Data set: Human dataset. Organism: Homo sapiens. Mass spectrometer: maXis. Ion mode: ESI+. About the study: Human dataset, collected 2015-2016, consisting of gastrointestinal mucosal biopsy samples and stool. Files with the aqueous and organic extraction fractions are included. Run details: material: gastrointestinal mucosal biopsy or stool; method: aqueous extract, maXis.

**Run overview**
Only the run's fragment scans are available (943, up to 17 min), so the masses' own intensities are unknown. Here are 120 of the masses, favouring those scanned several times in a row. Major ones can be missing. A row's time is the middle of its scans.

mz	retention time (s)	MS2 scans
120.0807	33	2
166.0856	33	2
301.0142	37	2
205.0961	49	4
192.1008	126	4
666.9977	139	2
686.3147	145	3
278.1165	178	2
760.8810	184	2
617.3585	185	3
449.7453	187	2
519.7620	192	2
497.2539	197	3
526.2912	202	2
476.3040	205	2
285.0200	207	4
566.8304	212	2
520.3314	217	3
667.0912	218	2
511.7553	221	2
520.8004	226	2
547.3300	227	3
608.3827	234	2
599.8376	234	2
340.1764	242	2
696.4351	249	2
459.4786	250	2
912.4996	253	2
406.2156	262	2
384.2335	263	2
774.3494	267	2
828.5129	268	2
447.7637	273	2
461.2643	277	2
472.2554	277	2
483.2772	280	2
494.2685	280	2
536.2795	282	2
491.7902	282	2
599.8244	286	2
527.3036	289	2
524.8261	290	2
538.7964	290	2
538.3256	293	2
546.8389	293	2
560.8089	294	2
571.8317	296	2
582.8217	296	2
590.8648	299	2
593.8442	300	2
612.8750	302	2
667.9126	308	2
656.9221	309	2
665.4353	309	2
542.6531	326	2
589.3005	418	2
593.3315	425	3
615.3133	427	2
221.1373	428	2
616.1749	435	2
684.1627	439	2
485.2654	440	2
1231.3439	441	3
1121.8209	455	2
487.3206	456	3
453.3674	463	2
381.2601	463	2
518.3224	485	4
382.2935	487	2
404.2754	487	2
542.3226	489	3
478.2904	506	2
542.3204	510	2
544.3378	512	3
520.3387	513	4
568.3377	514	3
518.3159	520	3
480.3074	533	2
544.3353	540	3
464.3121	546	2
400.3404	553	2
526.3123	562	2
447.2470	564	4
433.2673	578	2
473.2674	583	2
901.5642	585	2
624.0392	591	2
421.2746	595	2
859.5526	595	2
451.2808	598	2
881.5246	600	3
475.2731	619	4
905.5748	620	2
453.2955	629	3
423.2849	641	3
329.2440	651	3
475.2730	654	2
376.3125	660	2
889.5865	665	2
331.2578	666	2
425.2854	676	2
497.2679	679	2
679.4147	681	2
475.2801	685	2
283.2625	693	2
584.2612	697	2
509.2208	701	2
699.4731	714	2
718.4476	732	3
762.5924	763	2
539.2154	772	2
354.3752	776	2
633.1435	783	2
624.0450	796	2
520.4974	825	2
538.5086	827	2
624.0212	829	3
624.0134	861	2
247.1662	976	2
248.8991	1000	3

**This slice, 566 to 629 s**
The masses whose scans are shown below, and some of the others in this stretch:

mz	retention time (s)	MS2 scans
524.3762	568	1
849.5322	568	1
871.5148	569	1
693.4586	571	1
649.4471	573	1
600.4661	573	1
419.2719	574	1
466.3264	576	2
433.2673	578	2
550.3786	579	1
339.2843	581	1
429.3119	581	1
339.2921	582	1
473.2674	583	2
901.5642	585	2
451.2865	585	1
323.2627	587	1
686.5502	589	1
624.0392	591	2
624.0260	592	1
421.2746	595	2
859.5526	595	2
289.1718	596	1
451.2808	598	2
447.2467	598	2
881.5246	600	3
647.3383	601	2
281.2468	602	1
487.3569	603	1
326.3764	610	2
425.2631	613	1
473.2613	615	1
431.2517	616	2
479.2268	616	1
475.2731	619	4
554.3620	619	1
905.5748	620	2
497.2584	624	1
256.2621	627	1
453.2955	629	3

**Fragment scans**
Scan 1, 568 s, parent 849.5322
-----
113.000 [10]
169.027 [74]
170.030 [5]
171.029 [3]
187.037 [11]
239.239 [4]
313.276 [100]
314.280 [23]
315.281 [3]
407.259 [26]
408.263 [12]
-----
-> Ion formula probably C40H83O14P2+.
Assigned peaks: 113.000 CH6O4P+

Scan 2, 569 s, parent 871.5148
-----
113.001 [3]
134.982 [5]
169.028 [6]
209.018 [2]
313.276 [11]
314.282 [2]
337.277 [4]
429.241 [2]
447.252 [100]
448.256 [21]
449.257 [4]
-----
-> Ion formula probably C40H82NaO14P2+.

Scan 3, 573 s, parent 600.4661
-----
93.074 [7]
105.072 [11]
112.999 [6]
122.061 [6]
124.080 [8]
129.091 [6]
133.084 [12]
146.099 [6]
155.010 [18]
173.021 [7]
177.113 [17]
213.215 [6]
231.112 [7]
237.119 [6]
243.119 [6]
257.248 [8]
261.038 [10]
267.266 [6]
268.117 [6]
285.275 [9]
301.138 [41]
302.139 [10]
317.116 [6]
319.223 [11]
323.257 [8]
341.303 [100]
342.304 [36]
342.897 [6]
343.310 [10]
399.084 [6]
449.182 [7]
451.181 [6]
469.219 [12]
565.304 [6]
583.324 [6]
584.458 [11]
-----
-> Ion formula probably C30H66NO10+. This ion alone may not settle the call. Much of the strong signal is not assigned to this ion.

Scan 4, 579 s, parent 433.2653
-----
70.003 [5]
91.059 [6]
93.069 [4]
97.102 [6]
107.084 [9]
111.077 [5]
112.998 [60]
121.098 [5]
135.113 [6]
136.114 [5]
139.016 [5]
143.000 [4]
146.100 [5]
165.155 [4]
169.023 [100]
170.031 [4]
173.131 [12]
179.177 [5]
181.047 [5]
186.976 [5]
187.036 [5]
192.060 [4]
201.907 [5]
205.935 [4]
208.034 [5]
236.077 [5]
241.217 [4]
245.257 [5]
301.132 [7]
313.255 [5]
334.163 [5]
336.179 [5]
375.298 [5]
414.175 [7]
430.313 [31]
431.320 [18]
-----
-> By mass alone: 169.023 C6H5N2O4+, 97.102 C7H13+.

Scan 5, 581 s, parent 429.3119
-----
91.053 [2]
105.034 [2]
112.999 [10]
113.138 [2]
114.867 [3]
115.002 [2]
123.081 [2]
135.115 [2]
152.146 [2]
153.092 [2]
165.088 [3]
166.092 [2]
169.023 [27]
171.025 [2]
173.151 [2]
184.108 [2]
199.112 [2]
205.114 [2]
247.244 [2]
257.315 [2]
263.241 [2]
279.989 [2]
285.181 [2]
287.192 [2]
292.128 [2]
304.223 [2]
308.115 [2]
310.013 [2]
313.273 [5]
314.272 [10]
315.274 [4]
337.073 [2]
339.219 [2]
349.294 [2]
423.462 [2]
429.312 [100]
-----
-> By mass alone: 123.081 C8H11O+, 115.002 C4H3O4+.

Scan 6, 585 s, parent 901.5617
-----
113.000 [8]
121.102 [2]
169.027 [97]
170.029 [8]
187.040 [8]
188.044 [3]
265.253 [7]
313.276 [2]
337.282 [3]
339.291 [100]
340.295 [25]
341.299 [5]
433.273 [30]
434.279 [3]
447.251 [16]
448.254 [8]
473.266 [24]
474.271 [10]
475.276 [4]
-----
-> Ion formula probably C44H87O14P2+. This ion alone may not settle the call.
Assigned peaks: 265.253 C18H33O+; 187.040 C11H7O3+; 113.000 CH6O4P+

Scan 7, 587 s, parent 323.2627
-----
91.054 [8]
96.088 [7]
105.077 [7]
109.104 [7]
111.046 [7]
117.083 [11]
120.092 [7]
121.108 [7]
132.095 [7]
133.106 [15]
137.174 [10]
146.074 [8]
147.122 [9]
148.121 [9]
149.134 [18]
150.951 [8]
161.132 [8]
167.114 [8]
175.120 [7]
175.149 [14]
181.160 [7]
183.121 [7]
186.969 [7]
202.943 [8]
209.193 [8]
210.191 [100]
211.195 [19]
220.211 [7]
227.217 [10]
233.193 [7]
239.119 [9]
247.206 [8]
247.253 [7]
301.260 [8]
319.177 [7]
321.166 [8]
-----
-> By mass alone: 147.122 C5H15N4O+, 91.054 C7H7+.

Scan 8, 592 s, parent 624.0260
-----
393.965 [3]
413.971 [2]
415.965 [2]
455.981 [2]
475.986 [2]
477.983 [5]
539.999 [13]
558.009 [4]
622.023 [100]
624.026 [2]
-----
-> Likely inorganic or metal-containing ion. A better scan would help confirm this.

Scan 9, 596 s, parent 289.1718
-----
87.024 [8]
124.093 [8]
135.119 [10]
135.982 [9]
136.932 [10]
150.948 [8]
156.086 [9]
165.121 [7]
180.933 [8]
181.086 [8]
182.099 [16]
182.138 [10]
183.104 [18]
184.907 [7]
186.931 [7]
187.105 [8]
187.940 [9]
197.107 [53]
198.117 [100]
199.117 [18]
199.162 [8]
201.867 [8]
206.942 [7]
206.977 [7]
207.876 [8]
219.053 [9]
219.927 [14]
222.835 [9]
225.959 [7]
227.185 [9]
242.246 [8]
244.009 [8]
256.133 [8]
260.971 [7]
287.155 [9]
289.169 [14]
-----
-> Ion formula C20H21N2+; adduct and structure open. A better scan would help confirm this.

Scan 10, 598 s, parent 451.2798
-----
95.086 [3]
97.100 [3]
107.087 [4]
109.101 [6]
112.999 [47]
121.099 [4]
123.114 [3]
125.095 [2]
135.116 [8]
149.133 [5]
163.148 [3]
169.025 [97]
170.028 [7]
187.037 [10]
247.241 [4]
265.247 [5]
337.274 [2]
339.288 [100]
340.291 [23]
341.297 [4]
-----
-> Tentatively CCCCCCCCC=CCCCCCCCC(=O)OCC(O)COP(=O)(O)OC or a related isomer (C22H43O7P, [M+H]+). Class: Glycerophospholipids.
Assigned peaks: 339.288 C21H39O3+ (loss of CH5O4P); 169.025 C4H10O5P+; 149.133 C11H17+; 135.116 C10H15+; 112.999 CH6O4P+; 109.101 C8H13+

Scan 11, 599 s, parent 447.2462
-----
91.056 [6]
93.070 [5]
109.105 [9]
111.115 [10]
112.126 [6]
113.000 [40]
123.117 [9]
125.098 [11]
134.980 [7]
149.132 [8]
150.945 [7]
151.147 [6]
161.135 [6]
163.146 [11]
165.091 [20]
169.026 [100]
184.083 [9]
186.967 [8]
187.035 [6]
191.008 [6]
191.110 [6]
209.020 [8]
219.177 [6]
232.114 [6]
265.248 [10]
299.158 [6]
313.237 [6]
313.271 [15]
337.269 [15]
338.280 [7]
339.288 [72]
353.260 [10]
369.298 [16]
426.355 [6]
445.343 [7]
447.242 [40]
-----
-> Ion formula probably C20H41NaO7P+. The call may need more than this one scan.
Assigned peaks: 447.242 precursor; 339.288 C19H40NaO3+ (loss of CHO4P); 337.269 C19H38NaO3+ (loss of CH3O4P); 313.271 C19H37O3+ (loss of CH4NaO4P); 313.237 C18H33O4+; 265.248 C16H34NaO+ (loss of C4H7O6P); 165.091 C10H13O2+; 151.147 C11H19+; 149.132 C11H17+; 134.980 CH5NaO4P+; 123.117 C9H15+; 111.115 C8H15+; 93.070 C7H9+
Candidates for C20H41O7P [M+Na]+, with the chance of each: CCCCCCCCCCCCCCCC(=O)OCC(O)COP(=O)(O)OC 0.39; something else 0.61

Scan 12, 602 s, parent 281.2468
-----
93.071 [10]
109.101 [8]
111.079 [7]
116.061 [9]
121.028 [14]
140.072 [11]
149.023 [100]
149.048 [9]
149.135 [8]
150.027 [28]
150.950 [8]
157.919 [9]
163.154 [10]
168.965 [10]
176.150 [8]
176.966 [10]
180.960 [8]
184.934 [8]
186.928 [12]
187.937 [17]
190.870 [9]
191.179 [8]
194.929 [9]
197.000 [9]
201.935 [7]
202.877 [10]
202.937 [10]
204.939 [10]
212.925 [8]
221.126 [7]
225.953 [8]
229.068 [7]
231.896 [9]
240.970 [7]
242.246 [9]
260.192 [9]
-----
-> Ion formula probably C18H33O2+. Much of the strong signal is not assigned to this ion.

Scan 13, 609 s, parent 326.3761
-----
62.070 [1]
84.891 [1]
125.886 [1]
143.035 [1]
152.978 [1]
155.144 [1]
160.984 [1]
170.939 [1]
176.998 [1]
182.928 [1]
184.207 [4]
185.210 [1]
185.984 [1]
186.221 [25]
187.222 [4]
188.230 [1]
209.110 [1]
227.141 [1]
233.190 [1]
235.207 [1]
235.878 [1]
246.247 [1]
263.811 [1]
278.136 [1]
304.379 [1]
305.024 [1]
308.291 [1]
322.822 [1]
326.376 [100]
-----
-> Tentatively Didecyl-dimethylammonium, CCCCCCCCCC[N+](C)(C)CCCCCCCCCC or a related isomer (C22H48N, [M]+). Class: Organonitrogen compounds.
Assigned peaks: 326.376 precursor; 186.221 C12H28N+ (loss of C10H20)

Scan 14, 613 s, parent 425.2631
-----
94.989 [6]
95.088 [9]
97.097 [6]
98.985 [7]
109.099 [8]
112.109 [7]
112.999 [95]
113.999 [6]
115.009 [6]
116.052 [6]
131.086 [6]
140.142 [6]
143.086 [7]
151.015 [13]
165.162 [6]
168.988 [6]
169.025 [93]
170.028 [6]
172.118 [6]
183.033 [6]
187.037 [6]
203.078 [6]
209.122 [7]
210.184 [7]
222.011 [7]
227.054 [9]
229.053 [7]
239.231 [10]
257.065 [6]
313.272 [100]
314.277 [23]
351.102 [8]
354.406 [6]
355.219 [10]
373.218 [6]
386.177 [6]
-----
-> Tentatively CCCCCCCCCCCCCCCC(=O)OCC(O)COP(=O)(O)OC or a related isomer (C20H41O7P, [M+H]+). Class: Glycerophospholipids.
Assigned peaks: 313.272 C19H37O3+ (loss of CH5O4P); 169.025 C4H10O5P+; 168.988 C3H6O6P+; 165.162 C12H21+; 151.015 C4H8O4P+; 143.086 C11H11+; 131.086 C10H11+; 112.999 CH6O4P+; 98.985 H4O4P+; 94.989 CH4O3P+

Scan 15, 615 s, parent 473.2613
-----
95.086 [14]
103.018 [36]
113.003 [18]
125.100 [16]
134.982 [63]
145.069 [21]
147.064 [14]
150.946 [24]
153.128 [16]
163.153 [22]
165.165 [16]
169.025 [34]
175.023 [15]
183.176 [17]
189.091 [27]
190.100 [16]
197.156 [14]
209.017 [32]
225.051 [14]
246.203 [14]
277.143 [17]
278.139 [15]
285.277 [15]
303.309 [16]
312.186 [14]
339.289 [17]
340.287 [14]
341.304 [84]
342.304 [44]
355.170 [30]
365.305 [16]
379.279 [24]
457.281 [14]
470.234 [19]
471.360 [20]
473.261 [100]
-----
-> Ion C22H43NaO7P+, likely [M+Na]+ of C22H43O7P; structure open. Class: Glycerophospholipids. A better scan would help confirm this.
Assigned peaks: 473.261 precursor; 379.279 C21H40NaO4+ (loss of CH3O3P); 341.304 C21H41O3+ (loss of CH2NaO4P); 339.289 C21H39O3+ (loss of CH4NaO4P); 285.277 C18H37O2+ (loss of C4H6NaO5P); 209.017 C4H11NaO6P+; 189.091 C12H13O2+; 153.128 C10H17O+; 147.064 C6H11O4+; 134.982 CH5NaO4P+; 95.086 C7H11+
Candidates for C22H43O7P [M+Na]+, with the chance of each: CCCCCCCCC=CCCCCCCCC(=O)OCC(O)COP(=O)(O)OC 0.45; CCCCCCCCC=CCCCCCCCC(=O)OC(CO)COP(=O)(O)OC 0.05; (2-methoxy-3-phosphonooxypropyl) (Z)-octadec-9-enoate, CCCCCCCCC=CCCCCCCCC(=O)OCC(COP(=O)(O)O)OC 0.03; something else 0.47

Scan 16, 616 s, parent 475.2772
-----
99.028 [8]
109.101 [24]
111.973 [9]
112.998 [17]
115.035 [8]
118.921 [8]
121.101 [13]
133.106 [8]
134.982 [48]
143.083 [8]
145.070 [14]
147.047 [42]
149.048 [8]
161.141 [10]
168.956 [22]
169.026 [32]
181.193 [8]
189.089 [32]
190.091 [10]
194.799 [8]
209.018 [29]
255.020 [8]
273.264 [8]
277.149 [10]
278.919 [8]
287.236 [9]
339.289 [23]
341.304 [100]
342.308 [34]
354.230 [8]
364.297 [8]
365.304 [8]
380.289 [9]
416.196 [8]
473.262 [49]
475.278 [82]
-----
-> Ion formula probably C22H45NaO7P+.
Assigned peaks: 475.278 precursor; 365.304 C21H42NaO3+ (loss of CH3O4P); 341.304 C21H41O3+ (loss of CH4NaO4P); 209.018 C4H11NaO6P+; 181.193 C13H25+; 134.982 CH5NaO4P+; 121.101 C9H13+; 115.035 C3H8NaO3+; 109.101 C8H13+
Candidates for C22H45O7P [M+Na]+, with the chance of each: CCCCCCCCCCCCCCCCCC(=O)OCC(O)COP(=O)(O)OC 0.40; something else 0.60

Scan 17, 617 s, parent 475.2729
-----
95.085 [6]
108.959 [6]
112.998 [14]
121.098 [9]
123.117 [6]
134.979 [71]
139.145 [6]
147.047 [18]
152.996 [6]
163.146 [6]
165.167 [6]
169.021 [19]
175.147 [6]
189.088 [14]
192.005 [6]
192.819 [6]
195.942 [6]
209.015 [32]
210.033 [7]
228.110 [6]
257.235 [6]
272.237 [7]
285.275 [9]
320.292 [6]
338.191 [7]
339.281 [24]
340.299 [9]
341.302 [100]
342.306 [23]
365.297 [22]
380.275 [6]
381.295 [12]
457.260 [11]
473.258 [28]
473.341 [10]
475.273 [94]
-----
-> Ion formula probably C21H39N4O8+. The call may need more than this one scan.
Assigned peaks: 475.273 precursor; 338.191 C13H28N3O7+ (loss of C8H11NO); 272.237 C19H30N+; 189.088 C7H13N2O4+; 175.147 C13H19+; 123.117 C9H15+; 121.098 C4H13N2O2+; 112.998 C3HN2O3+; 95.085 C7H11+

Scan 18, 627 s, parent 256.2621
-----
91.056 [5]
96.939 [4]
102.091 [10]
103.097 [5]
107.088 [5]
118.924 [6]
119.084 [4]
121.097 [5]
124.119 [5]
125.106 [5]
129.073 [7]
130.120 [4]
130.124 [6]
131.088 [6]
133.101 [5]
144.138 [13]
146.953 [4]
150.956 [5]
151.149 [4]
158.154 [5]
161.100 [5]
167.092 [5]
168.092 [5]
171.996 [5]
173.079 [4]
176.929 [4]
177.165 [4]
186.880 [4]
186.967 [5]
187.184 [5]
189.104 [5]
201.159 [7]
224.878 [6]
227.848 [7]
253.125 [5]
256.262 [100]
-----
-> Ion formula probably C16H34NO+. A better scan would help confirm this.

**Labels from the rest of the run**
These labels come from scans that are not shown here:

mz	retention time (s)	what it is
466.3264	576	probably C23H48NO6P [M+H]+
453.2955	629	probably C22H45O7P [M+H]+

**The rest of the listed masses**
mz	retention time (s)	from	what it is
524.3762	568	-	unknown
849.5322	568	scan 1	tentatively C40H83O14P2+
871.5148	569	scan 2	tentatively C40H82NaO14P2+
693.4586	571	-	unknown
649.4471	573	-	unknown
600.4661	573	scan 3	tentatively C30H66NO10+ (the spectrum may be mixed)
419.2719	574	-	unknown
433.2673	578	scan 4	unknown
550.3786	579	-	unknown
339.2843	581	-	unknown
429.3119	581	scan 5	unknown
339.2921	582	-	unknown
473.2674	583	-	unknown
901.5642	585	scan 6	tentatively C44H87O14P2+
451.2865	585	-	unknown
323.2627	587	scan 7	unknown
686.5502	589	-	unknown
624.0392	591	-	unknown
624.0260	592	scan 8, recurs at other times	probably an inorganic or metal-containing ion (perhaps background, or a peak's tail)
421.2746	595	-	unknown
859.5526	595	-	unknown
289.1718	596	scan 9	probably C20H21N2+
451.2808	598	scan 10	tentatively CCCCCCCCC=CCCCCCCCC(=O)OCC(O)COP(=O)(O)OC or an isomer, C22H43O7P [M+H]+
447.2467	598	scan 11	tentatively C20H41NaO7P+
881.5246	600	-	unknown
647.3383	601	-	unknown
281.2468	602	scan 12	tentatively C18H33O2+ (the spectrum may be mixed)
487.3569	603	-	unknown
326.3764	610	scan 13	tentatively Didecyl-dimethylammonium or an isomer, C22H48N [M]+, usually a lab contaminant
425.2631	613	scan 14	tentatively CCCCCCCCCCCCCCCC(=O)OCC(O)COP(=O)(O)OC or an isomer, C20H41O7P [M+H]+
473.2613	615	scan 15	probably C22H43O7P [M+Na]+
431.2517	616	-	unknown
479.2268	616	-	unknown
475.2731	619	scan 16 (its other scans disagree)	tentatively C22H45NaO7P+
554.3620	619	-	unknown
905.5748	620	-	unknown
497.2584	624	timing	probably [M+2Na-H]+ of the molecule that gives 453.2955 (C22H45O7P)
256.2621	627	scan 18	tentatively C16H34NO+

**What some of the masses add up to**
- At 629 s, 2 masses probably come from one molecule, C22H45O7P: 453.2955 [M+H]+ and 497.2584 [M+2Na-H]+.